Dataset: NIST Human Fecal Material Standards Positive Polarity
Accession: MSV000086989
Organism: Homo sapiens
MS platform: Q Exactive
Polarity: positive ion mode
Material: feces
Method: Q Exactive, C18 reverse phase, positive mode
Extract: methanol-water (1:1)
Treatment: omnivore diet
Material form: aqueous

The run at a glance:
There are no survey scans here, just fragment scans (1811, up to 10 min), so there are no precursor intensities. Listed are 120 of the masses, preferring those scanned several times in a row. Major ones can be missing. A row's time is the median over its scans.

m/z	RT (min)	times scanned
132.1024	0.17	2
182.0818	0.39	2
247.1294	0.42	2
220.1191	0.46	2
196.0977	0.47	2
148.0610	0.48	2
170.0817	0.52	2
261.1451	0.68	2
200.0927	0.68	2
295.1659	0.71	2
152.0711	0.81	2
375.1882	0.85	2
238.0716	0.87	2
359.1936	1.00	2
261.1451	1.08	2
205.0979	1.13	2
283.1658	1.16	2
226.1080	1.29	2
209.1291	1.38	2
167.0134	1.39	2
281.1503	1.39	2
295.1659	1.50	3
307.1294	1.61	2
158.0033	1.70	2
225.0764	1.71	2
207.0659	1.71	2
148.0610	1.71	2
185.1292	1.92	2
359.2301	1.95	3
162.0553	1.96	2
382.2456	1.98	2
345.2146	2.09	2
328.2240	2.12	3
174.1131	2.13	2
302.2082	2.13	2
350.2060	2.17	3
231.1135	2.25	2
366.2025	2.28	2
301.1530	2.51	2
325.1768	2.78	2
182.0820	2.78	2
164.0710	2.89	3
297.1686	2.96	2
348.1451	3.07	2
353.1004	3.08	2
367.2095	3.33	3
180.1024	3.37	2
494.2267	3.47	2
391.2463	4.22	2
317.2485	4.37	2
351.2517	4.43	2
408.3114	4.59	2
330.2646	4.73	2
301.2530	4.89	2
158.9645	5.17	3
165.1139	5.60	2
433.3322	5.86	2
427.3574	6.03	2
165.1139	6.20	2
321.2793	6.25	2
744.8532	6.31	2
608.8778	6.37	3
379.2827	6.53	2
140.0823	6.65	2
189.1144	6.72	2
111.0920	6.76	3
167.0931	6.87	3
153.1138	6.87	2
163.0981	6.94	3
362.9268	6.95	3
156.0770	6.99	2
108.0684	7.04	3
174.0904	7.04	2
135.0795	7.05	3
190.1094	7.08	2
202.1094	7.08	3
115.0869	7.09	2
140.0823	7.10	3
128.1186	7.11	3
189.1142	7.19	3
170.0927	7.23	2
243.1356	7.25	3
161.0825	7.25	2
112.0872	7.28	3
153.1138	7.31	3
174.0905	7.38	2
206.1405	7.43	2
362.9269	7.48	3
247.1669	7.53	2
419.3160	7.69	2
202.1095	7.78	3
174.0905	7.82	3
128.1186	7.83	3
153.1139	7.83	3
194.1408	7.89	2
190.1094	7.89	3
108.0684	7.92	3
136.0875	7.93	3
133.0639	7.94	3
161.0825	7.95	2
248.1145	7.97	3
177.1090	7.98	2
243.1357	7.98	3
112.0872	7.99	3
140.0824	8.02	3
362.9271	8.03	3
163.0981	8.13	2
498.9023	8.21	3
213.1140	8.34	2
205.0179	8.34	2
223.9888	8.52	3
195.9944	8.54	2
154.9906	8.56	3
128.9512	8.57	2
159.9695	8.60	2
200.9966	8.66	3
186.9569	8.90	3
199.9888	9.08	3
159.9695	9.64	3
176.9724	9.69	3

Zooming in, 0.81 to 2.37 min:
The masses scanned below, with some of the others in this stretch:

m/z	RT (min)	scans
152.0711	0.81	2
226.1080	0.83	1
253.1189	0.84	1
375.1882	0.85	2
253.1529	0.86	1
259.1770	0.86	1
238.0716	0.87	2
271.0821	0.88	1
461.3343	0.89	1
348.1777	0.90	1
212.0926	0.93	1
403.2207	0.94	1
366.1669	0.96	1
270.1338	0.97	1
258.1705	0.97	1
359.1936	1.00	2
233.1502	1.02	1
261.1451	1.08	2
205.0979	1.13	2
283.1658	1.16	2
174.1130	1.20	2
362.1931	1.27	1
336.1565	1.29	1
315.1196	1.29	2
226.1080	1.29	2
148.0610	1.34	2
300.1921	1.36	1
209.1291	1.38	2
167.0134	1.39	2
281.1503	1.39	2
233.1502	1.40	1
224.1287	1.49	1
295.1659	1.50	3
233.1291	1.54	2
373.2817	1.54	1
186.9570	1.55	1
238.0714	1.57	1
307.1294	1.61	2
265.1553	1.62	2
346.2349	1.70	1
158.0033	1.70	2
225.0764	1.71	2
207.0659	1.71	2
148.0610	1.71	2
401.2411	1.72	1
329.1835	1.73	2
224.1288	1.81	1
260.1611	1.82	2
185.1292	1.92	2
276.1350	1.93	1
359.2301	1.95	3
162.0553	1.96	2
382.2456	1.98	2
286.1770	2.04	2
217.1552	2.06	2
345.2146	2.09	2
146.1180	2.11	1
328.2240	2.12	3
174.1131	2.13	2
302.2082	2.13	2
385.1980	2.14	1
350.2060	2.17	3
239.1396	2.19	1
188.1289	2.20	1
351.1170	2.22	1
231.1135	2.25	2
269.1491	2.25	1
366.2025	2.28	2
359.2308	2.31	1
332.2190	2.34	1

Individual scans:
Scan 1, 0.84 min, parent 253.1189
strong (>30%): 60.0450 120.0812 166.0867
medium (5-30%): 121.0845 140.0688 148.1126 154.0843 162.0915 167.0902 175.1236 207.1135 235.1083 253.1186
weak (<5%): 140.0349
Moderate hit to Ser-phe, NC(CO)C(=O)NC(Cc1ccccc1)C(=O)O; C12H16N2O4 as [M+H]+. The formula is firmer than the structure. (Organic acids and derivatives / Carboxylic acids and derivatives).
Peaks: 60.0450 = C2H6NO+ | 120.0812 = C8H10N+ | 162.0915 = C10H12NO+ (loss of C2H5NO3) | 166.0867 = C9H12NO2+ (loss of C3H5NO2) | 207.1135 = C11H15N2O2+ (loss of CH2O2) | 235.1083 = C12H15N2O3+ (loss of H2O) | 253.1186 = C12H17N2O4+ precursor

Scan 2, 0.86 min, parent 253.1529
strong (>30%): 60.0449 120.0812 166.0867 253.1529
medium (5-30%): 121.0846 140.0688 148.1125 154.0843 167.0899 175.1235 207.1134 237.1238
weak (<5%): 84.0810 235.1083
Likely formula C11H22N2O3 ([M+Na]+, ion C11H22N2NaO3+). (p = 0.97). Class: Carboxylic acids and derivatives.
Peaks: 60.0449 = C2H6NO+ | 84.0810 = C5H10N+ | 120.0812 = C8H10N+ | 140.0688 = C5H11NNaO2+ | 148.1125 = C10H14N+ | 154.0843 = C6H13NNaO2+ (loss of C5H9NO) | 166.0867 = C9H12NO2+ | 175.1235 = C11H15N2+ | 253.1529 = C11H22N2NaO3+ precursor
Ranked candidates for C11H22N2O3 [M+Na]+: 0.05 ValylIsoleucine, CCC(C)C(NC(=O)C(N)C(C)C)C(=O)O | 0.04 Valylleucine, CC(C)CC(NC(=O)C(N)C(C)C)C(=O)O | 0.03 H-Ile-Val-OH, CCC(C)C(N)C(=O)NC(C(=O)O)C(C)C | 0.03 Leucylvaline, CC(C)CC(N)C(=O)NC(C(=O)O)C(C)C | 0.85 other

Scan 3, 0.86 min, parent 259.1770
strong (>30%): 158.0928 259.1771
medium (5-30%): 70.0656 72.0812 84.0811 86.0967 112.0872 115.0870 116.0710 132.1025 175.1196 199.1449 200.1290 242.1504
Likely formula C11H22N4O3 ([M+H]+, ion C11H23N4O3+). (p = 0.92). Class: Carboxylic acids and derivatives.
Peaks: 70.0656 = C4H8N+ | 72.0812 = C4H10N+ | 84.0811 = C5H10N+ | 86.0967 = C5H12N+ | 112.0872 = C5H10N3+ | 115.0870 = C5H11N2O+ | 116.0710 = C5H10NO2+ | 132.1025 = C6H14NO2+ | 158.0928 = C6H12N3O2+ | 175.1196 = C6H15N4O2+ (loss of C5H8O) | 199.1449 = C10H19N2O2+ (loss of CH4N2O) | 200.1290 = C10H18NO3+ (loss of CH5N3) | 242.1504 = C11H20N3O3+ (loss of NH3) | 259.1771 = C11H23N4O3+ precursor

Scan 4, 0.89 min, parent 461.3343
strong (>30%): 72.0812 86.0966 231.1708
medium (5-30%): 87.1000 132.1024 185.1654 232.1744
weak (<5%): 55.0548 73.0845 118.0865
Elutes with scan 2, and together they fit one molecule, C11H22N2O3, as [M+Na]+ there and [2M+H]+ here. The ion is then C22H45N4O6+.
Peaks: 72.0812 = C4H10N+ | 86.0966 = C5H12N+ | 132.1024 = C6H14NO2+ | 185.1654 = C10H21N2O+ | 231.1708 = C11H23N2O3+

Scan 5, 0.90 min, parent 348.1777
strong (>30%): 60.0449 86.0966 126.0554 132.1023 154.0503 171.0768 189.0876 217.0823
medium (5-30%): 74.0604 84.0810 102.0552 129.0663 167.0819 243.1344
Likely formula C14H25N3O7 ([M+H]+, ion C14H26N3O7+). (p = 0.97).
Peaks: 60.0449 = C2H6NO+ | 74.0604 = C3H8NO+ | 84.0810 = C5H10N+ | 86.0966 = C5H12N+ | 102.0552 = C4H8NO2+ | 126.0554 = C6H8NO2+ | 129.0663 = C5H9N2O2+ | 132.1023 = C6H14NO2+ | 154.0503 = C7H8NO3+ | 167.0819 = C8H11N2O2+ | 171.0768 = C7H11N2O3+ | 189.0876 = C7H13N2O4+ | 217.0823 = C8H13N2O5+ | 243.1344 = C11H19N2O4+

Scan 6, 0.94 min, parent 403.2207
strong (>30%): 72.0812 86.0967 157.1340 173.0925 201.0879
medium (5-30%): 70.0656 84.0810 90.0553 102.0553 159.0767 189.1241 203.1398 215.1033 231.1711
Likely formula C17H30N4O7 ([M+H]+, ion C17H31N4O7+). (p = 0.94).
Peaks: 70.0656 = C4H8N+ | 72.0812 = C4H10N+ | 84.0810 = C5H10N+ | 86.0967 = C5H12N+ | 90.0553 = C3H8NO2+ | 102.0553 = C4H8NO2+ | 157.1340 = C8H17N2O+ | 159.0767 = C6H11N2O3+ | 173.0925 = C7H13N2O3+ | 189.1241 = C8H17N2O3+ | 201.0879 = C8H13N2O4+ | 203.1398 = C9H19N2O3+ | 215.1033 = C9H15N2O4+ | 231.1711 = C11H23N2O3+

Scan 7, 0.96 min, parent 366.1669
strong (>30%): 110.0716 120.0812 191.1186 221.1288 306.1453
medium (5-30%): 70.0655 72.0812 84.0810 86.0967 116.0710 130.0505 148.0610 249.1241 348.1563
Likely formula C17H23N3O6 ([M+H]+, ion C17H24N3O6+). (p = 0.93).
Peaks: 70.0655 = C4H8N+ | 72.0812 = C4H10N+ | 84.0810 = C5H10N+ | 86.0967 = C5H12N+ | 110.0716 = C5H8N3+ | 116.0710 = C5H10NO2+ | 120.0812 = C8H10N+ | 130.0505 = C5H8NO3+ | 148.0610 = C5H10NO4+ | 191.1186 = C11H15N2O+ | 221.1288 = C12H17N2O2+ | 249.1241 = C13H17N2O3+ | 306.1453 = C15H20N3O4+ (loss of C2H4O2) | 348.1563 = C17H22N3O5+ (loss of H2O)
Ranked candidates for C17H23N3O6 [M+H]+: 0.08 Ala-Phe-Glu, CC(N)C(=O)NC(Cc1ccccc1)C(=O)NC(CCC(=O)O)C(=O)O | 0.08 Phe-Ala-Glu, CC(NC(=O)C(N)Cc1ccccc1)C(=O)NC(CCC(=O)O)C(=O)O | 0.84 other

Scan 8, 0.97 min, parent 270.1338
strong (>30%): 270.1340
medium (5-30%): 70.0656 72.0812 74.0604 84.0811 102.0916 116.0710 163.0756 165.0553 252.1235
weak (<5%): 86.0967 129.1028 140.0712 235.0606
The ion is C13H20NO5+. (p = 0.98).
Peaks: 70.0656 = C4H8N+ | 72.0812 = C4H10N+ | 74.0604 = C3H8NO+ | 84.0811 = C5H10N+ | 86.0967 = C5H12N+ | 102.0916 = C5H12NO+ | 116.0710 = C5H10NO2+ | 140.0712 = C7H10NO2+ | 163.0756 = C10H11O2+ | 165.0553 = C9H9O3+ | 252.1235 = C13H18NO4+ (loss of H2O) | 270.1340 = C13H20NO5+ precursor

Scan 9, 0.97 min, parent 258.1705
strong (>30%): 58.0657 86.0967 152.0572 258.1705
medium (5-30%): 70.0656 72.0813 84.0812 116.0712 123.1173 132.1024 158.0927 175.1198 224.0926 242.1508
Likely formula C13H23NO4 ([M+H]+, ion C13H24NO4+). (p = 0.92).
Peaks: 58.0657 = C3H8N+ | 70.0656 = C4H8N+ | 72.0813 = C4H10N+ | 84.0812 = C5H10N+ | 86.0967 = C5H12N+ | 116.0712 = C5H10NO2+ | 123.1173 = C9H15+ | 132.1024 = C6H14NO2+ | 258.1705 = C13H24NO4+ precursor
Ranked candidates for C13H23NO4 [M+H]+: 0.41 4-oxo-4-(2,2,6,6-tetramethylpiperidin-4-yl)oxybutanoic acid, CC1(C)CC(OC(=O)CCC(=O)O)CC(C)(C)N1 | 0.03 COC(=O)CC(=O)OC1CC(C)(C)NC(C)(C)C1 | 0.56 other

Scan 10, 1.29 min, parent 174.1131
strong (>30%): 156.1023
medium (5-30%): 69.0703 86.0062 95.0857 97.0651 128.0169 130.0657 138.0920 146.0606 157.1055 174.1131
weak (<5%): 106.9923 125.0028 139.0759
Likely formula C8H15NO3 ([M+H]+, ion C8H16NO3+). (p = 0.78).
Peaks: 69.0703 = C5H9+ | 95.0857 = C7H11+ (loss of CH5NO3) | 97.0651 = C6H9O+ (loss of C2H7NO2) | 138.0920 = C8H12NO+ (loss of 2 H2O) | 139.0759 = C8H11O2+ (loss of H2O + NH3) | 156.1023 = C8H14NO2+ (loss of H2O) | 174.1131 = C8H16NO3+ precursor
Ranked candidates for C8H15NO3 [M+H]+: 0.10 8-amino-3-oxooctanoic acid, NCCCCCC(=O)CC(=O)O | 0.90 other

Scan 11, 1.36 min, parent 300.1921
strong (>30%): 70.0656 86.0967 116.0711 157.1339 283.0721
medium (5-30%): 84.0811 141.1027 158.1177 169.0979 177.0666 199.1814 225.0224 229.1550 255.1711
Likely formula C14H25N3O4 ([M+H]+, ion C14H26N3O4+). (p = 0.92). Class: Carboxylic acids and derivatives.
Peaks: 70.0656 = C4H8N+ | 84.0811 = C5H10N+ | 86.0967 = C5H12N+ | 116.0711 = C5H10NO2+ | 141.1027 = C7H13N2O+ | 157.1339 = C8H17N2O+ | 158.1177 = C8H16NO2+ | 169.0979 = C8H13N2O2+ | 199.1814 = C11H23N2O+ | 229.1550 = C11H21N2O3+ (loss of C3H5NO) | 255.1711 = C13H23N2O3+ (loss of CH3NO)
Ranked candidates for C14H25N3O4 [M+H]+: 0.50 Ala-Ile-Pro, CCC(C)C(NC(=O)C(C)N)C(=O)N1CCCC1C(=O)O | 0.04 Ala-Leu-Pro, CC(C)CC(NC(=O)C(C)N)C(=O)N1CCCC1C(=O)O | 0.03 Leu-Ala-Pro, CC(C)CC(N)C(=O)NC(C)C(=O)N1CCCC1C(=O)O | 0.43 other

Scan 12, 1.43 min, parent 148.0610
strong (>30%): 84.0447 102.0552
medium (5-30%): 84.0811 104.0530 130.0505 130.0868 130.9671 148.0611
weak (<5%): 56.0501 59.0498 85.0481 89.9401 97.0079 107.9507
C5H9NO4, [M+H]+: glutamic acid or an isomer (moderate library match). C(CC(=O)O)C(N)C(=O)O. (Organic acids and derivatives / Carboxylic acids and derivatives).
Peaks: 56.0501 = C3H6N+ (loss of C2H4O4) | 84.0447 = C4H6NO+ (loss of CH2O2 + H2O) | 102.0552 = C4H8NO2+ (loss of CH2O2) | 130.0505 = C5H8NO3+ (loss of H2O) | 148.0611 = C5H10NO4+ precursor

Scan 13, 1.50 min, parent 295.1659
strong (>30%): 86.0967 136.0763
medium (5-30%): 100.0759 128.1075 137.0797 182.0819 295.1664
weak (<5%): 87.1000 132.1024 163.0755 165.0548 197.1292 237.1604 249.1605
Tentative: Ile-Tyr (C15H22N2O4, [M+H]+), CCC(C)C(N)C(=O)NC(Cc1ccc(O)cc1)C(=O)O, or a close isomer. (Organic acids and derivatives / Carboxylic acids and derivatives).
Peaks: 86.0967 = C5H12N+ | 136.0763 = C8H10NO+ | 165.0548 = C9H9O3+ | 182.0819 = C9H12NO3+ | 295.1664 = C15H23N2O4+ precursor

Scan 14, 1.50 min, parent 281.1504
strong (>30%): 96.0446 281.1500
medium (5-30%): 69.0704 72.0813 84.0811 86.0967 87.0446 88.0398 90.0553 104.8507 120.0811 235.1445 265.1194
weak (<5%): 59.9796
Likely formula C14H20N2O4 ([M+H]+, ion C14H21N2O4+). (p = 0.71). Class: Carboxylic acids and derivatives.
Peaks: 69.0704 = C5H9+ | 72.0813 = C4H10N+ | 84.0811 = C5H10N+ | 86.0967 = C5H12N+ | 87.0446 = C4H7O2+ | 88.0398 = C3H6NO2+ | 90.0553 = C3H8NO2+ | 96.0446 = C5H6NO+ | 120.0811 = C8H10N+ | 235.1445 = C13H19N2O2+ (loss of CH2O2) | 265.1194 = C13H17N2O4+ (loss of CH4) | 281.1500 = C14H21N2O4+ precursor

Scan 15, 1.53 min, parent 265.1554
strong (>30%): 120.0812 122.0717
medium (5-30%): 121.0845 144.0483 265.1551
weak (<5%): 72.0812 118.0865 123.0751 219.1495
Phenylalanylvaline, C14H20N2O3, [M+H]+, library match (level 2). SMILES CC(C)C(NC(=O)C(N)Cc1ccccc1)C(=O)O. Class: Organic acids and derivatives > Carboxylic acids and derivatives.
Peaks: 72.0812 = C4H10N+ valine immonium | 118.0865 = C5H12NO2+ from *NC(C(=O)O)C(C)C | 120.0812 = C8H10N+ phenylalanine immonium | 219.1495 = C13H19N2O+ (loss of CH2O2) | 265.1551 = C14H21N2O3+ precursor

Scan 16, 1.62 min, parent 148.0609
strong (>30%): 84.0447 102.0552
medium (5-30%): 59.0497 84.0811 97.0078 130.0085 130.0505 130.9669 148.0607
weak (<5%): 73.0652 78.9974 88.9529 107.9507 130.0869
Tentative: glutamic acid (C5H9NO4, [M+H]+), NC(CCC(=O)O)C(=O)O, or a close isomer. (Organic acids and derivatives > Carboxylic acids and derivatives).
Peaks: 84.0447 = C4H6NO+ (loss of CH2O2 + H2O) | 102.0552 = C4H8NO2+ (loss of CH2O2) | 130.0505 = C5H8NO3+ (loss of H2O) | 148.0607 = C5H10NO4+ precursor

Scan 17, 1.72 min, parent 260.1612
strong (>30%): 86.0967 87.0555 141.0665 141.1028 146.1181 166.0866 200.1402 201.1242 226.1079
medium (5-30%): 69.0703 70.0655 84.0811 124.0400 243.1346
Likely formula C11H21N3O4 ([M+H]+, ion C11H22N3O4+). (p = 0.98). Class: Carboxylic acids and derivatives.
Peaks: 69.0703 = C5H9+ | 70.0655 = C4H8N+ | 84.0811 = C5H10N+ | 86.0967 = C5H12N+ | 87.0555 = C3H7N2O+ | 124.0400 = C6H6NO2+ | 141.0665 = C6H9N2O2+ | 141.1028 = C7H13N2O+ | 146.1181 = C7H16NO2+ | 166.0866 = C9H12NO2+ | 200.1402 = C9H18N3O2+ (loss of C2H4O2) | 201.1242 = C9H17N2O3+ (loss of C2H5NO) | 243.1346 = C11H19N2O4+ (loss of NH3)
Ranked candidates for C11H21N3O4 [M+H]+: 0.10 CCC(C)C(NC(=O)C(N)CC(N)=O)C(=O)OC (in silico) | 0.90 other

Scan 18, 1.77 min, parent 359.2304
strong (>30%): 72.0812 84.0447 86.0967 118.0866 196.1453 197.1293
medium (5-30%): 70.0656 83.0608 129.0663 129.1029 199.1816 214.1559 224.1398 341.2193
Likely formula C16H30N4O5 ([M+H]+, ion C16H31N4O5+). (p = 0.99).
Peaks: 70.0656 = C4H8N+ | 72.0812 = C4H10N+ | 83.0608 = C4H7N2+ | 84.0447 = C4H6NO+ | 86.0967 = C5H12N+ | 118.0866 = C5H12NO2+ | 129.0663 = C5H9N2O2+ | 129.1029 = C6H13N2O+ | 196.1453 = C10H18N3O+ | 197.1293 = C10H17N2O2+ | 199.1816 = C11H23N2O+ | 214.1559 = C10H20N3O2+ | 224.1398 = C11H18N3O2+ | 341.2193 = C16H29N4O4+ (loss of H2O)
Ranked candidates for C16H30N4O5 [M+H]+: 0.12 Gln-Leu-Val, CC(C)CC(NC(=O)C(N)CCC(N)=O)C(=O)NC(C(=O)O)C(C)C | 0.08 Gln-Ile-Val, CCC(C)C(NC(=O)C(N)CCC(N)=O)C(=O)NC(C(=O)O)C(C)C | 0.80 other

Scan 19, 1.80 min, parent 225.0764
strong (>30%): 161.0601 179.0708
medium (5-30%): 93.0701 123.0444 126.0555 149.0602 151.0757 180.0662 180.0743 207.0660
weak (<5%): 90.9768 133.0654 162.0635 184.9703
Likely formula C11H12O5 ([M+H]+, ion C11H13O5+). (p = 0.97).
Peaks: 93.0701 = C7H9+ | 123.0444 = C7H7O2+ | 133.0654 = C9H9O+ (loss of C2H4O4) | 149.0602 = C9H9O2+ (loss of C2H4O3) | 151.0757 = C9H11O2+ (loss of C2H2O3) | 161.0601 = C10H9O2+ (loss of CH2O2 + H2O) | 179.0708 = C10H11O3+ (loss of CH2O2) | 207.0660 = C11H11O4+ (loss of H2O)

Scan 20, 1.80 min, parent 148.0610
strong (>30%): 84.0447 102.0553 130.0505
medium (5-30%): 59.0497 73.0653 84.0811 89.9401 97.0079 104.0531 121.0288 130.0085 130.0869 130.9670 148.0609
glutamic acid, NC(CCC(=O)O)C(=O)O; C5H9NO4, [M+H]+. No standard was run. (p = 0.91). Class: Carboxylic acids and derivatives.
Peaks: 59.0497 = C3H7O+ (loss of C2H3NO3) | 73.0653 = C4H9O+ (loss of CHNO3) | 84.0447 = C4H6NO+ (loss of CH2O2 + H2O) | 102.0553 = C4H8NO2+ (loss of CH2O2) | 130.0505 = C5H8NO3+ (loss of H2O) | 148.0609 = C5H10NO4+ precursor
Ranked candidates for C5H9NO4 [M+H]+: 0.91 glutamic acid, NC(CCC(=O)O)C(=O)O | 0.09 other

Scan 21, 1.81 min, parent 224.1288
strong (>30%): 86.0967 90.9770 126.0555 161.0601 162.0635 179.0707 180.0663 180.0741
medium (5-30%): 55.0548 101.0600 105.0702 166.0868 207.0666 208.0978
The ion is C12H18NO3+. (p = 1.00).
Peaks: 55.0548 = C4H7+ | 86.0967 = C5H12N+ | 101.0600 = C5H9O2+ | 105.0702 = C8H9+ | 126.0555 = C6H8NO2+ (loss of C6H10O) | 161.0601 = C10H9O2+ | 166.0868 = C9H12NO2+ (loss of C3H6O) | 179.0707 = C10H11O3+ (loss of C2H7N) | 180.0663 = C9H10NO3+ (loss of C3H8) | 208.0978 = C11H14NO3+ (loss of CH4)

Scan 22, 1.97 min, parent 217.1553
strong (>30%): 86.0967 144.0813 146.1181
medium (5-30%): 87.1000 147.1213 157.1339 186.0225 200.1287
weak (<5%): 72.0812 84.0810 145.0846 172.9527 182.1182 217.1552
Likely formula C10H20N2O3 ([M+H]+, ion C10H21N2O3+). (p = 0.99). Class: Carboxylic acids and derivatives.
Peaks: 86.0967 = C5H12N+ | 146.1181 = C7H16NO2+ (loss of C3H5NO) | 157.1339 = C8H17N2O+ (loss of C2H4O2) | 182.1182 = C10H16NO2+ (loss of H2O + NH3) | 200.1287 = C10H18NO3+ (loss of NH3) | 217.1552 = C10H21N2O3+ precursor
Ranked candidates for C10H20N2O3 [M+H]+: 0.07 COC(=O)C(CC(C)C)NC(=O)C(C)N (in silico) | 0.03 CCC(C)C(NC(=O)C(C)N)C(=O)OC (in silico) | 0.90 other

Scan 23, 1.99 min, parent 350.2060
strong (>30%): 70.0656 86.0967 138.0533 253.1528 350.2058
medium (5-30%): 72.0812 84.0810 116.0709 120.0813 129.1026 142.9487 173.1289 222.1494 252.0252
Likely formula C16H29N3O4 ([M+Na]+, ion C16H29N3NaO4+). (p = 0.95). Class: Carboxylic acids and derivatives.
Peaks: 70.0656 = C4H8N+ | 72.0812 = C4H10N+ | 84.0810 = C5H10N+ | 86.0967 = C5H12N+ | 116.0709 = C5H10NO2+ | 120.0813 = C8H10N+ | 129.1026 = C6H13N2O+ | 138.0533 = C5H9NNaO2+ | 173.1289 = C8H17N2O2+ | 222.1494 = C13H20NO2+ | 253.1528 = C11H22N2NaO3+ (loss of C5H7NO) | 350.2058 = C16H29N3NaO4+ precursor
Ranked candidates for C16H29N3O4 [M+Na]+: 0.04 Ile-Val-Pro, CCC(C)C(N)C(=O)NC(C(=O)N1CCCC1C(=O)O)C(C)C | 0.03 Leu-Val-Pro, CC(C)CC(N)C(=O)NC(C(=O)N1CCCC1C(=O)O)C(C)C | 0.03 Val-Ile-Pro, CCC(C)C(NC(=O)C(N)C(C)C)C(=O)N1CCCC1C(=O)O | 0.90 other

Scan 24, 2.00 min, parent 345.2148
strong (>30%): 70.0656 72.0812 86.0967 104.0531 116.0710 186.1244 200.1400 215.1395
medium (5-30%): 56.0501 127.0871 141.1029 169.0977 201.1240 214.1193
Likely formula C15H28N4O5 ([M+H]+, ion C15H29N4O5+). (p = 0.99).
Peaks: 56.0501 = C3H6N+ | 70.0656 = C4H8N+ | 72.0812 = C4H10N+ | 86.0967 = C5H12N+ | 116.0710 = C5H10NO2+ | 127.0871 = C6H11N2O+ | 141.1029 = C7H13N2O+ | 169.0977 = C8H13N2O2+ | 186.1244 = C8H16N3O2+ | 200.1400 = C9H18N3O2+ | 201.1240 = C9H17N2O3+ | 214.1193 = C9H16N3O3+ | 215.1395 = C10H19N2O3+

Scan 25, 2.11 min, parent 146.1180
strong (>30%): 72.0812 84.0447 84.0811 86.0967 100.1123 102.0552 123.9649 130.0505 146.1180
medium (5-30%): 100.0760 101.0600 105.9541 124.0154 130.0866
The ion is C7H16NO2+. (p = 0.99).
Peaks: 72.0812 = C4H10N+ (loss of C3H6O2) | 84.0447 = C4H6NO+ | 84.0811 = C5H10N+ (loss of C2H6O2) | 86.0967 = C5H12N+ (loss of C2H4O2) | 100.0760 = C5H10NO+ (loss of C2H6O) | 100.1123 = C6H14N+ (loss of CH2O2) | 101.0600 = C5H9O2+ (loss of C2H7N) | 102.0552 = C4H8NO2+ (loss of C3H8) | 130.0866 = C6H12NO2+ (loss of CH4) | 146.1180 = C7H16NO2+ precursor

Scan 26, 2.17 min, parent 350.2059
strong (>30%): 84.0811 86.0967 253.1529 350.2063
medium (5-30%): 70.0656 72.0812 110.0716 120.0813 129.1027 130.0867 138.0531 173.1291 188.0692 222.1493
Likely formula C16H29N3O4 ([M+Na]+, ion C16H29N3NaO4+). (p = 0.92).
Peaks: 70.0656 = C4H8N+ | 72.0812 = C4H10N+ | 84.0811 = C5H10N+ | 86.0967 = C5H12N+ | 110.0716 = C5H8N3+ | 120.0813 = C8H10N+ | 129.1027 = C6H13N2O+ | 130.0867 = C6H12NO2+ | 138.0531 = C5H9NNaO2+ | 173.1291 = C8H17N2O2+ | 188.0692 = C9H11NNaO2+ | 222.1493 = C13H20NO2+ | 253.1529 = C11H22N2NaO3+ (loss of C5H7NO) | 350.2063 = C16H29N3NaO4+ precursor

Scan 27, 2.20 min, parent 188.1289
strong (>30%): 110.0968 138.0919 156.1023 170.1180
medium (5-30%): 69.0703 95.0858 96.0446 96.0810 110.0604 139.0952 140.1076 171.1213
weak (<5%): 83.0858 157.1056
Likely formula C9H17NO3 ([M+H]+, ion C9H18NO3+). (p = 0.99).
Peaks: 69.0703 = C5H9+ | 83.0858 = C6H11+ | 95.0858 = C7H11+ (loss of C2H7NO3) | 96.0446 = C5H6NO+ | 96.0810 = C6H10N+ (loss of C3H8O3) | 110.0604 = C6H8NO+ | 110.0968 = C7H12N+ (loss of C2H6O3) | 138.0919 = C8H12NO+ | 140.1076 = C8H14NO+ (loss of CH4O2) | 156.1023 = C8H14NO2+ (loss of CH4O) | 170.1180 = C9H16NO2+ (loss of H2O)

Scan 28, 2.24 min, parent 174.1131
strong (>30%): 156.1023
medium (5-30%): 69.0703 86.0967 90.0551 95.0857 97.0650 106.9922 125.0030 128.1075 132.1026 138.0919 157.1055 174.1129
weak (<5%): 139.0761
Likely formula C8H15NO3 ([M+H]+, ion C8H16NO3+). (p = 0.95).
Peaks: 69.0703 = C5H9+ | 86.0967 = C5H12N+ (loss of C3H4O3) | 90.0551 = C3H8NO2+ (loss of C5H8O) | 95.0857 = C7H11+ (loss of CH5NO3) | 97.0650 = C6H9O+ (loss of C2H7NO2) | 128.1075 = C7H14NO+ (loss of CH2O2) | 132.1026 = C6H14NO2+ (loss of C2H2O) | 138.0919 = C8H12NO+ (loss of 2 H2O) | 139.0761 = C8H11O2+ (loss of H2O + NH3) | 156.1023 = C8H14NO2+ (loss of H2O) | 174.1129 = C8H16NO3+ precursor
Ranked candidates for C8H15NO3 [M+H]+: 0.08 N-acetyl-l-leucine, CC(=O)NC(CC(C)C)C(=O)O | 0.04 acetyl (2S,3S)-2-amino-3-methylpentanoate, CCC(C)C(N)C(=O)OC(C)=O | 0.04 N-Acetyl-allo-isoleucine, CCC(C)C(NC(C)=O)C(=O)O | 0.03 N-acetyl-d-norleucine, CCCCC(NC(C)=O)C(=O)O | 0.81 other

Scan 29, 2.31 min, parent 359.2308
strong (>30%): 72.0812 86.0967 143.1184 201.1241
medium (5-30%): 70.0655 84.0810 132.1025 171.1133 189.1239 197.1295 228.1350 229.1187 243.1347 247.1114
Likely formula C16H30N4O5 ([M+H]+, ion C16H31N4O5+). (p = 0.94).
Peaks: 70.0655 = C4H8N+ | 72.0812 = C4H10N+ | 84.0810 = C5H10N+ | 86.0967 = C5H12N+ | 132.1025 = C6H14NO2+ | 143.1184 = C7H15N2O+ | 171.1133 = C8H15N2O2+ | 189.1239 = C8H17N2O3+ | 197.1295 = C10H17N2O2+ | 201.1241 = C9H17N2O3+ | 228.1350 = C10H18N3O3+ | 229.1187 = C10H17N2O4+ | 243.1347 = C11H19N2O4+

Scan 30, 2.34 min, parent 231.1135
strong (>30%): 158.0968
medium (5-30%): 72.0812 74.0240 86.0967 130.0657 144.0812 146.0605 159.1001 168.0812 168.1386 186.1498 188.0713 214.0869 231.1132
Tentative: Tetrahydroharman-3-carboxylic acid (C13H14N2O2, [M+H]+), CC1NC(C(=O)O)Cc2c1[nH]c1ccccc21, or a close isomer. Belongs to Alkaloids and derivatives / Harmala alkaloids.
Peaks: 74.0240 = C2H4NO2+ | 130.0657 = C9H8N+ | 144.0812 = C10H10N+ (loss of C3H5NO2) | 146.0605 = C9H8NO+ (loss of C4H7NO) | 158.0968 = C11H12N+ (loss of C2H3NO2) | 168.0812 = C12H10N+ (loss of CH5NO2) | 188.0713 = C11H10NO2+ (loss of C2H5N) | 214.0869 = C13H12NO2+ (loss of NH3) | 231.1132 = C13H15N2O2+ precursor

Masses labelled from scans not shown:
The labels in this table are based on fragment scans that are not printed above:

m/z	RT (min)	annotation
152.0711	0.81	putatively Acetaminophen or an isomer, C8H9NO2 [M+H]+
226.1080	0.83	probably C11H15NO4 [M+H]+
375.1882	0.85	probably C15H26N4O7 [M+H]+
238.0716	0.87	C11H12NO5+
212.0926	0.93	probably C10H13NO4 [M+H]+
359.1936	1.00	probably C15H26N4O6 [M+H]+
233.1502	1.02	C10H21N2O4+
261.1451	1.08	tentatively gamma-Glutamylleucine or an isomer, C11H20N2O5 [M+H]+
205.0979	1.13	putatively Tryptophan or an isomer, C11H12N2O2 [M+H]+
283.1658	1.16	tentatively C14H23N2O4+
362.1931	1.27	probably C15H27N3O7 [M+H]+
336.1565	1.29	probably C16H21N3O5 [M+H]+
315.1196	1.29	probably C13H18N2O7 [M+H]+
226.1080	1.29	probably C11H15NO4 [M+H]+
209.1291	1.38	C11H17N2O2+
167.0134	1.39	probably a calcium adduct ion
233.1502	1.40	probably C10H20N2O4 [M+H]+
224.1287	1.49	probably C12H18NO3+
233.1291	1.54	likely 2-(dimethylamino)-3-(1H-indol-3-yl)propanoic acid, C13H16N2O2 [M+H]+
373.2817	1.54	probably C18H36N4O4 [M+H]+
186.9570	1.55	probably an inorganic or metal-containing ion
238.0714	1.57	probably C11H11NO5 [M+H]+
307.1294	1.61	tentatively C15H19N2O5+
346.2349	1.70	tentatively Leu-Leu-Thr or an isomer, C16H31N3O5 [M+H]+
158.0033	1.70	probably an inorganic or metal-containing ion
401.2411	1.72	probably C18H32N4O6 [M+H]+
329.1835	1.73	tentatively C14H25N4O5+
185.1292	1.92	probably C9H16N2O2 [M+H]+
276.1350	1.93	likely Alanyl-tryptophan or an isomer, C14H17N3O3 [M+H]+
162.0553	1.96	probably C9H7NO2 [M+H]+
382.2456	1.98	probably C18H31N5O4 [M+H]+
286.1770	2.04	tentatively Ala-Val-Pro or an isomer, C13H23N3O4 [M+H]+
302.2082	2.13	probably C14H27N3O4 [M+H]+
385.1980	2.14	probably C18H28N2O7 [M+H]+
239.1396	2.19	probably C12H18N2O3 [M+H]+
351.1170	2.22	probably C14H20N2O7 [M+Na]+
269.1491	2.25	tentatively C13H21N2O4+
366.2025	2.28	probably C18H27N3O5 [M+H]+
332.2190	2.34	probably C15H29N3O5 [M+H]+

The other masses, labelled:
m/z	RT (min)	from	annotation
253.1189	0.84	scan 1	tentatively Ser-phe or an isomer, C12H16N2O4 [M+H]+
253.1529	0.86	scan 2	probably C11H22N2O3 [M+Na]+
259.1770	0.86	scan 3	probably C11H22N4O3 [M+H]+
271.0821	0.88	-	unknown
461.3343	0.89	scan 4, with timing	probably [2M+H]+ of the molecule that gives 253.1529 (C11H22N2O3)
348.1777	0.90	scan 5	probably C14H25N3O7 [M+H]+
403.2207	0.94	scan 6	probably C17H30N4O7 [M+H]+
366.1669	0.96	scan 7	probably C17H23N3O6 [M+H]+
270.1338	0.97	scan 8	C13H20NO5+
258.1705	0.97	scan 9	probably C13H23NO4 [M+H]+
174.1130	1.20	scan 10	probably C8H15NO3 [M+H]+
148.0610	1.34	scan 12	tentatively glutamic acid or an isomer, C5H9NO4 [M+H]+
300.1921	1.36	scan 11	probably C14H25N3O4 [M+H]+
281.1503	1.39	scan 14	probably C14H20N2O4 [M+H]+
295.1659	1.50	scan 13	tentatively Ile-Tyr or an isomer, C15H22N2O4 [M+H]+
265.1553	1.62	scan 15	putatively Phenylalanylvaline, C14H20N2O3 [M+H]+
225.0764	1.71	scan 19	probably C11H12O5 [M+H]+
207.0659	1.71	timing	probably [M+H-H2O]+ of the molecule that gives 225.0764 (C11H12O5)
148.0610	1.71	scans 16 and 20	glutamic acid, C5H9NO4 [M+H]+
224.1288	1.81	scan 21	C12H18NO3+
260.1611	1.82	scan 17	probably C11H21N3O4 [M+H]+
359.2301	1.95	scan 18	probably C16H30N4O5 [M+H]+
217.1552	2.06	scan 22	probably C10H20N2O3 [M+H]+
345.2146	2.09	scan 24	probably C15H28N4O5 [M+H]+
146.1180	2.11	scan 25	C7H16NO2+
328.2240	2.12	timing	probably [M+H]+ of the molecule that gives 350.2060 (C16H29N3O4)
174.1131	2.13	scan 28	probably C8H15NO3 [M+H]+
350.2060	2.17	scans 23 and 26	probably C16H29N3O4 [M+Na]+
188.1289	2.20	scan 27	probably C9H17NO3 [M+H]+
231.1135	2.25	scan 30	tentatively Tetrahydroharman-3-carboxylic acid or an isomer, C13H14N2O2 [M+H]+
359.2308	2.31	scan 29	probably C16H30N4O5 [M+H]+

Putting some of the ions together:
- At 0.86 min, 2 masses probably come from one molecule, C11H22N2O3: 253.1529 [M+Na]+ and 461.3343 [2M+H]+.
- At 1.71 min, 2 masses probably come from one molecule, C11H12O5: 225.0764 [M+H]+ and 207.0659 [M+H-H2O]+.
- At 2.17 min, 2 masses probably come from one molecule, C16H29N3O4: 350.2060 [M+Na]+ and 328.2240 [M+H]+.